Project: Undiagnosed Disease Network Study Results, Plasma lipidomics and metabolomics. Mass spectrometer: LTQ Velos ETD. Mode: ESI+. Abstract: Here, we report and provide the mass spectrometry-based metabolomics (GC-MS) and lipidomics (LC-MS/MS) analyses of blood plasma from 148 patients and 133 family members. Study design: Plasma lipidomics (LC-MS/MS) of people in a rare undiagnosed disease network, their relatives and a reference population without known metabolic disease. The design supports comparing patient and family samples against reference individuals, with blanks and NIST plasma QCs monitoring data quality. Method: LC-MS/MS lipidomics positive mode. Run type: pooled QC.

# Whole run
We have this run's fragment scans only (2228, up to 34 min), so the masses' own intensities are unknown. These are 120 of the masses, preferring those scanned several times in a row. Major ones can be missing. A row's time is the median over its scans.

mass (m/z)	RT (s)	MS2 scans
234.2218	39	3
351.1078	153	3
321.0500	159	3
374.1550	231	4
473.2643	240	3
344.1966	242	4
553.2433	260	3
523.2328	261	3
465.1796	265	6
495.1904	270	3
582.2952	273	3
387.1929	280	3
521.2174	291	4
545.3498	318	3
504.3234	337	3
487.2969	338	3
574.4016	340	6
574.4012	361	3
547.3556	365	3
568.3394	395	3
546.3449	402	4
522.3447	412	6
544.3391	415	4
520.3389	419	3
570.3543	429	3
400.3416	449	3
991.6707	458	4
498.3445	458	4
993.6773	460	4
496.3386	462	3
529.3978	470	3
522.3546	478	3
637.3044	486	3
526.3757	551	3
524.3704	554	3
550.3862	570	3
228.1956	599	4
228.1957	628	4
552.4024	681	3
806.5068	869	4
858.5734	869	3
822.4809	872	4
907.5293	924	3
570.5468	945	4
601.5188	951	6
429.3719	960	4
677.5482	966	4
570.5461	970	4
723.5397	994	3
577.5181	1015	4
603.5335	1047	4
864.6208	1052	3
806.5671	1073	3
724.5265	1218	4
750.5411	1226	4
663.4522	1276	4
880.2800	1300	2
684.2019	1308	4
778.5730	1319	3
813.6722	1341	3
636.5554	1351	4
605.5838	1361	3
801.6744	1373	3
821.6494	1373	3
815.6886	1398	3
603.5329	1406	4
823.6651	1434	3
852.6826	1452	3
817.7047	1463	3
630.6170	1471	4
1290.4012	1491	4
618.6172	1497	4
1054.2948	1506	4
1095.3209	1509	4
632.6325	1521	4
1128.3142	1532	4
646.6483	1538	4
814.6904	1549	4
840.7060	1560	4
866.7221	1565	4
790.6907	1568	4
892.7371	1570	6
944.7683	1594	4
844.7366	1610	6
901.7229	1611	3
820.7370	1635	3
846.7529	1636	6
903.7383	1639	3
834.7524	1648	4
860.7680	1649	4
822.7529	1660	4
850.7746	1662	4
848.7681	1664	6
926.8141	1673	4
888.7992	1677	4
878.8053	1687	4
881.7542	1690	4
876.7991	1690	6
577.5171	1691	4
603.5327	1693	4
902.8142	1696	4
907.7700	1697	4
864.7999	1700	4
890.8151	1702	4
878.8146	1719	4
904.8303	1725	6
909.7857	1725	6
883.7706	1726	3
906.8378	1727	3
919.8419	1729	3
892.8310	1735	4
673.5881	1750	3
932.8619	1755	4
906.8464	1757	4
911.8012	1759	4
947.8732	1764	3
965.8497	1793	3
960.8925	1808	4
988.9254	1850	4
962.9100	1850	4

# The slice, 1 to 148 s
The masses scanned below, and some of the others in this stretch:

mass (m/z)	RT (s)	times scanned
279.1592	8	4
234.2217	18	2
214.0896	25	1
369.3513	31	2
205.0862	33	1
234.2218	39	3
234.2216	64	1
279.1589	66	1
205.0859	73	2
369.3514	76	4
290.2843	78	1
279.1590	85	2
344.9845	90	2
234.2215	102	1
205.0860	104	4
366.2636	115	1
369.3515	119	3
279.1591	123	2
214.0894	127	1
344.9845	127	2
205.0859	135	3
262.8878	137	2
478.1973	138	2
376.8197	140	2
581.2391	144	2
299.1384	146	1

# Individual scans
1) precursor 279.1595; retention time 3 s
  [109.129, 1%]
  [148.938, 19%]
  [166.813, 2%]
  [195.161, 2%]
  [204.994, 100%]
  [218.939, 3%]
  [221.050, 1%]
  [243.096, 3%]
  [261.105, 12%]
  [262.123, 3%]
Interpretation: The ion is C16H23O4+. This scan alone may not settle the call. Much of the strong signal is not assigned to this ion.

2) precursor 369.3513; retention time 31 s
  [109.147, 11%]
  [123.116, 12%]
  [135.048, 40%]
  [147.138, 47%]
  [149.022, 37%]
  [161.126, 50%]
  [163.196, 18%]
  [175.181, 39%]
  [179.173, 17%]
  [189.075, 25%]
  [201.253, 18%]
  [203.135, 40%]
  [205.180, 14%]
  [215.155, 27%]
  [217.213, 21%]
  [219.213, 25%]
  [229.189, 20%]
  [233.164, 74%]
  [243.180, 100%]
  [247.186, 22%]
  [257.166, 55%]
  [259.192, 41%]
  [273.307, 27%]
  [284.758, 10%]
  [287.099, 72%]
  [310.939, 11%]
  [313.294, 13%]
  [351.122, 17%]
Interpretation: The ion is C27H45+. This scan alone may not settle the call. Much of the strong signal is not assigned to this ion.

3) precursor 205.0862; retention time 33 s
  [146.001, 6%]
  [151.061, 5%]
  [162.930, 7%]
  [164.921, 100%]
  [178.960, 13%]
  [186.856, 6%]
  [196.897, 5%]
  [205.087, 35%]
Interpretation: Best ion formula, uncertain: C12H13O3+. This scan alone may not settle the call.

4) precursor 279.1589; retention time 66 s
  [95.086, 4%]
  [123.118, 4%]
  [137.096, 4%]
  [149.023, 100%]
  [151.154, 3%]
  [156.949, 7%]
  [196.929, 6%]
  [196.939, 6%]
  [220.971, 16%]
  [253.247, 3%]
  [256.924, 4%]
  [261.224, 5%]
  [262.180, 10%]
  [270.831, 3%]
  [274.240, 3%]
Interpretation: Ion C16H23O4+, likely [M+H]+ of C16H22O4; structure open. (p = 0.94). Likely class: Benzene and substituted derivatives.
Peaks: 95.086 C7H11+ (loss of C9H12O4); 149.023 C8H5O3+ (loss of C8H18O)

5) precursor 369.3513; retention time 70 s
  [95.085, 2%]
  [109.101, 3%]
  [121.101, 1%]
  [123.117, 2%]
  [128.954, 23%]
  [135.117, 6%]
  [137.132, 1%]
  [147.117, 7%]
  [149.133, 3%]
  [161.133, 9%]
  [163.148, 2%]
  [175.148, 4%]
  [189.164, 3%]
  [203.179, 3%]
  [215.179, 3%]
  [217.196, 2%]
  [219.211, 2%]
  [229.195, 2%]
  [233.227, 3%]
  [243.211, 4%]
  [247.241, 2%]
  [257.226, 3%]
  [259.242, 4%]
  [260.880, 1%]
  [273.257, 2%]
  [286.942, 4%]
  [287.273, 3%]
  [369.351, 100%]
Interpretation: [M+H-H2O]+ of C27H46O; best candidate, uncertain: Cholesterol, CC(C)CCCC(C)C1CCC2C3CC=C4CC(O)CCC4(C)C3CCC12C. (p = 0.59). Likely class: Steroids and steroid derivatives.
Peaks: 95.085 C7H11+; 109.101 C8H13+; 121.101 C9H13+; 123.117 C9H15+; 135.117 C10H15+; 137.132 C10H17+; 147.117 C11H15+; 149.133 C11H17+; 161.133 C12H17+; 163.148 C12H19+; 175.148 C13H19+ (loss of C14H26); 189.164 C14H21+ (loss of C13H24); 203.179 C15H23+ (loss of C12H22); 215.179 C16H23+ (loss of C11H22); 217.196 C16H25+ (loss of C11H20); 219.211 C16H27+ (loss of C11H18); 229.195 C17H25+ (loss of C10H20); 233.227 C17H29+ (loss of C10H16); 243.211 C18H27+ (loss of C9H18); 247.241 C18H31+ (loss of C9H14); 257.226 C19H29+ (loss of C8H16); 259.242 C19H31+ (loss of C8H14); 273.257 C20H33+ (loss of C7H12); 287.273 C21H35+ (loss of C6H10); 369.351 C27H45+ (precursor)
Structure candidates for C27H46O [M+H-H2O]+, most likely first: 0.59 Cholesterol, CC(C)CCCC(C)C1CCC2C3CC=C4CC(O)CCC4(C)C3CCC12C; 0.41 not listed

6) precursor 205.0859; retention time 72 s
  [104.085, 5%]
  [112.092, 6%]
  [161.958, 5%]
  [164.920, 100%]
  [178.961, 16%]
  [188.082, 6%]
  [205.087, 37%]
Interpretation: Likely inorganic or metal-containing ion. This scan alone may not settle the call. (p = 0.78)

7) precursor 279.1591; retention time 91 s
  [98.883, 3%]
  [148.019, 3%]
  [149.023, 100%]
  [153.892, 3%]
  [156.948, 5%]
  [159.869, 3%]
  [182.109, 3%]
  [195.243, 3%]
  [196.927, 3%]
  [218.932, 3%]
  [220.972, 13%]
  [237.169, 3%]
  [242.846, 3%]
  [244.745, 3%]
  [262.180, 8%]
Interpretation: Ion C16H23O4+, likely [M+H]+ of C16H22O4; structure open. (p = 0.95). Likely class: Benzene and substituted derivatives.
Peaks: 149.023 C8H5O3+ (loss of C8H18O)

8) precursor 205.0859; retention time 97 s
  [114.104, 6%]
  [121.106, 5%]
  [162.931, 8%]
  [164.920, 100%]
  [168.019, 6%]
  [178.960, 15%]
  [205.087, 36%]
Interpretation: Likely inorganic or metal-containing ion. This scan alone may not settle the call. (p = 0.78)

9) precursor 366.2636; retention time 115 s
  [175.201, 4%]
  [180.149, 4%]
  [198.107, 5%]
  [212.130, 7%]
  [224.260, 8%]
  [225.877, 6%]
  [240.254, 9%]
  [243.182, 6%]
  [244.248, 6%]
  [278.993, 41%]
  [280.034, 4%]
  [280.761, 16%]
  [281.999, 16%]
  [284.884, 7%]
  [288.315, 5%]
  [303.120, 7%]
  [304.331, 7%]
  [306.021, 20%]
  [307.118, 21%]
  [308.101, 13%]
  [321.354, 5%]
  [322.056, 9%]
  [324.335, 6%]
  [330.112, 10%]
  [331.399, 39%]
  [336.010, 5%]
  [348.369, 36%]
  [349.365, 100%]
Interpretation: Best ion formula, uncertain: C21H36NO4+. This scan alone may not settle the call. Much of the strong signal is not assigned to this ion.

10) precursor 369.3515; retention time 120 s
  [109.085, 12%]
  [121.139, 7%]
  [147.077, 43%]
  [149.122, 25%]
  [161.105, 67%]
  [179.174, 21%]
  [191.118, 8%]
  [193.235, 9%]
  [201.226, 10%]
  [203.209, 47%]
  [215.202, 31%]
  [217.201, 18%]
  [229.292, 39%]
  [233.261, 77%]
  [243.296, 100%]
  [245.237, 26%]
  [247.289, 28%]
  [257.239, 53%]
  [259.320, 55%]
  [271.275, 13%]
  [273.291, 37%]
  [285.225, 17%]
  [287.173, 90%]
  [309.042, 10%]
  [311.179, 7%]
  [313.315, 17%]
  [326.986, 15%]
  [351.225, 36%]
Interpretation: The ion is C27H45+. This scan alone may not settle the call. Much of the strong signal is not assigned to this ion.

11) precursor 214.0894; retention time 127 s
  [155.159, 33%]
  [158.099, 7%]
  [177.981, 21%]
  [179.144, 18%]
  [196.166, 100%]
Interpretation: Best ion formula, uncertain: C10H16NO2S+. Much of the strong signal is not assigned to this ion.

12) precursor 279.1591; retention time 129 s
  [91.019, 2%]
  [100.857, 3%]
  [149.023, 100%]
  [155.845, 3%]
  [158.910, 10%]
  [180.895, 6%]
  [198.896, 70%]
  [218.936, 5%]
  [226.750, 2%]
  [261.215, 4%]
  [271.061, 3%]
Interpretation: Ion C16H23O4+, likely [M+H]+ of C16H22O4; structure open. (p = 0.70). Likely class: Benzene and substituted derivatives.
Peaks: 149.023 C8H5O3+ (loss of C8H18O)
Structure candidates for C16H22O4 [M+H]+, most likely first: 0.12 Octyl hydrogen phthalate, CCCCCCCCOC(=O)c1ccccc1C(=O)O; 0.88 not listed

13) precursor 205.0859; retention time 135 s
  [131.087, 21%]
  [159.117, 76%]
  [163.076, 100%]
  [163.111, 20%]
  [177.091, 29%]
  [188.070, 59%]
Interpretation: The ion is C12H13O3+. This scan alone may not settle the call.

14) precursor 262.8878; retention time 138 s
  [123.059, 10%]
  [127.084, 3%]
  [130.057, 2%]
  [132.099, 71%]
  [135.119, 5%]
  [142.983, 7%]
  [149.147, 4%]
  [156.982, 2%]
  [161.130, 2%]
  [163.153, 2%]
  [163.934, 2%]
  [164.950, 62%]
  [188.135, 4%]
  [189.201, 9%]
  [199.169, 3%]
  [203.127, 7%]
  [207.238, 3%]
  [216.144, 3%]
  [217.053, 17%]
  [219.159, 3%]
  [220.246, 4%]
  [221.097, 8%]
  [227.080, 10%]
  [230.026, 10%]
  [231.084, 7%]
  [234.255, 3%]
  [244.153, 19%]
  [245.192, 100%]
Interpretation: Likely inorganic or metal-containing ion. This scan alone may not settle the call. (p = 0.78)

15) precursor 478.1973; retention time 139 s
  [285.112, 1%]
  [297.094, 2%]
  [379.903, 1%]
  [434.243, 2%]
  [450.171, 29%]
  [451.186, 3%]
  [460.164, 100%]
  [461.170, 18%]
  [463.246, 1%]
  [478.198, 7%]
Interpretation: The ion is C26H28N3O6+. (p = 0.97). Likely class: Tetrapyrroles and derivatives. This scan alone may not settle the call.
Peaks: 460.164 C26H24N2O6+•; 478.198 C26H28N3O6+ (precursor)
Structure candidates for C26H27N3O6 [M+H]+, most likely first: 0.05 C=CC1=C(C)C(=O)N=C1C=c1[nH]c(=Cc2[nH]c(C=O)c(C)c2CCC(=O)O)c(CCC(=O)O)c1C (in silico); 0.05 C=CC1=C(C)C(C=c2[nH]c(=Cc3[nH]c(C=O)c(C)c3CCC(=O)O)c(CCC(=O)O)c2C)=NC1=O (in silico); 0.90 not listed

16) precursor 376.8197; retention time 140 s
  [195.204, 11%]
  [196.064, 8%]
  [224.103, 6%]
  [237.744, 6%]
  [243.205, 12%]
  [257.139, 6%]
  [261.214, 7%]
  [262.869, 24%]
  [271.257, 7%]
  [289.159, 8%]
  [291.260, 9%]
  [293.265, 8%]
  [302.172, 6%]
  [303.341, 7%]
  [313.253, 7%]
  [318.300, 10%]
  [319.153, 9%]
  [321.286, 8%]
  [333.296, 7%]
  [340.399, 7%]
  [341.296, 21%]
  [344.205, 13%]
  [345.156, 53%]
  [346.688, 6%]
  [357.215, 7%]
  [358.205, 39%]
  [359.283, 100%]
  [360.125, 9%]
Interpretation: Likely inorganic or metal-containing ion. This scan alone may not settle the call. (p = 0.78)

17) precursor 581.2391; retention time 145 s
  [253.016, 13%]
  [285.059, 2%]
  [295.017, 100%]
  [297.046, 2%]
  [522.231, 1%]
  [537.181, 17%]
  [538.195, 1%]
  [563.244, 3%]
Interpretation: Best ion formula, uncertain: C33H33N4O6+. This scan alone may not settle the call. Much of the strong signal is not assigned to this ion.

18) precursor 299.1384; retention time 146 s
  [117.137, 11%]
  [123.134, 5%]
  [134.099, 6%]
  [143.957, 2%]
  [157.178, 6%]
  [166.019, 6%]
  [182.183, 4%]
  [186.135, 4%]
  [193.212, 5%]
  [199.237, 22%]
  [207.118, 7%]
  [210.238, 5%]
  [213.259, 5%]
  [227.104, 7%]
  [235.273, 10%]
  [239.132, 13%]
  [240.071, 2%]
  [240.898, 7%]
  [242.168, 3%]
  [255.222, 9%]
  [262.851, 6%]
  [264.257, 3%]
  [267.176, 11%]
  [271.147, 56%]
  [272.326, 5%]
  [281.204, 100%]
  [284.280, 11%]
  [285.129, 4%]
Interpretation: Best ion formula, uncertain: C17H19N2O3+. This scan alone may not settle the call. Much of the strong signal is not assigned to this ion.

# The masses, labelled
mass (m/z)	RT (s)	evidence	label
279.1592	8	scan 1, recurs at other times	probably C16H23O4+ (the spectrum may be mixed) (perhaps background, or a peak's tail)
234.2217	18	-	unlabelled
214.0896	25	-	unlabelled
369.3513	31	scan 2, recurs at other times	probably C27H45+ (the spectrum may be mixed) (perhaps background, or a peak's tail)
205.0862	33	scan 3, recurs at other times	tentatively C12H13O3+ (perhaps background, or a peak's tail)
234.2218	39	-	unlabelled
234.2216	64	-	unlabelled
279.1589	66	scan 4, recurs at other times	probably C16H22O4 [M+H]+ (perhaps background, or a peak's tail)
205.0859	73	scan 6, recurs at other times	probably an inorganic or metal-containing ion (perhaps background, or a peak's tail)
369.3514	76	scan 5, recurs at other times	tentatively Cholesterol, C27H46O [M+H-H2O]+ (perhaps background, or a peak's tail)
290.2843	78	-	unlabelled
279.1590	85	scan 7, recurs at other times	probably C16H22O4 [M+H]+ (perhaps background, or a peak's tail)
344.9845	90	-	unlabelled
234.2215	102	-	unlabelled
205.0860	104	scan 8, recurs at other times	probably an inorganic or metal-containing ion (perhaps background, or a peak's tail)
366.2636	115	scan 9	tentatively C21H36NO4+ (the spectrum may be mixed)
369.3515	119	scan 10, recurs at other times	probably C27H45+ (the spectrum may be mixed) (perhaps background, or a peak's tail)
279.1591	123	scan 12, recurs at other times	probably C16H22O4 [M+H]+ (perhaps background, or a peak's tail)
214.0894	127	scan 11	tentatively C10H16NO2S+ (the spectrum may be mixed)
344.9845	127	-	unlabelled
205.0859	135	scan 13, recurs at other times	probably C12H13O3+ (perhaps background, or a peak's tail)
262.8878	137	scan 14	probably an inorganic or metal-containing ion
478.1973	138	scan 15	probably C26H28N3O6+
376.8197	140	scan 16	probably an inorganic or metal-containing ion
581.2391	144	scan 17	tentatively C33H33N4O6+ (the spectrum may be mixed)
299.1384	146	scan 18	tentatively C17H19N2O3+ (the spectrum may be mixed)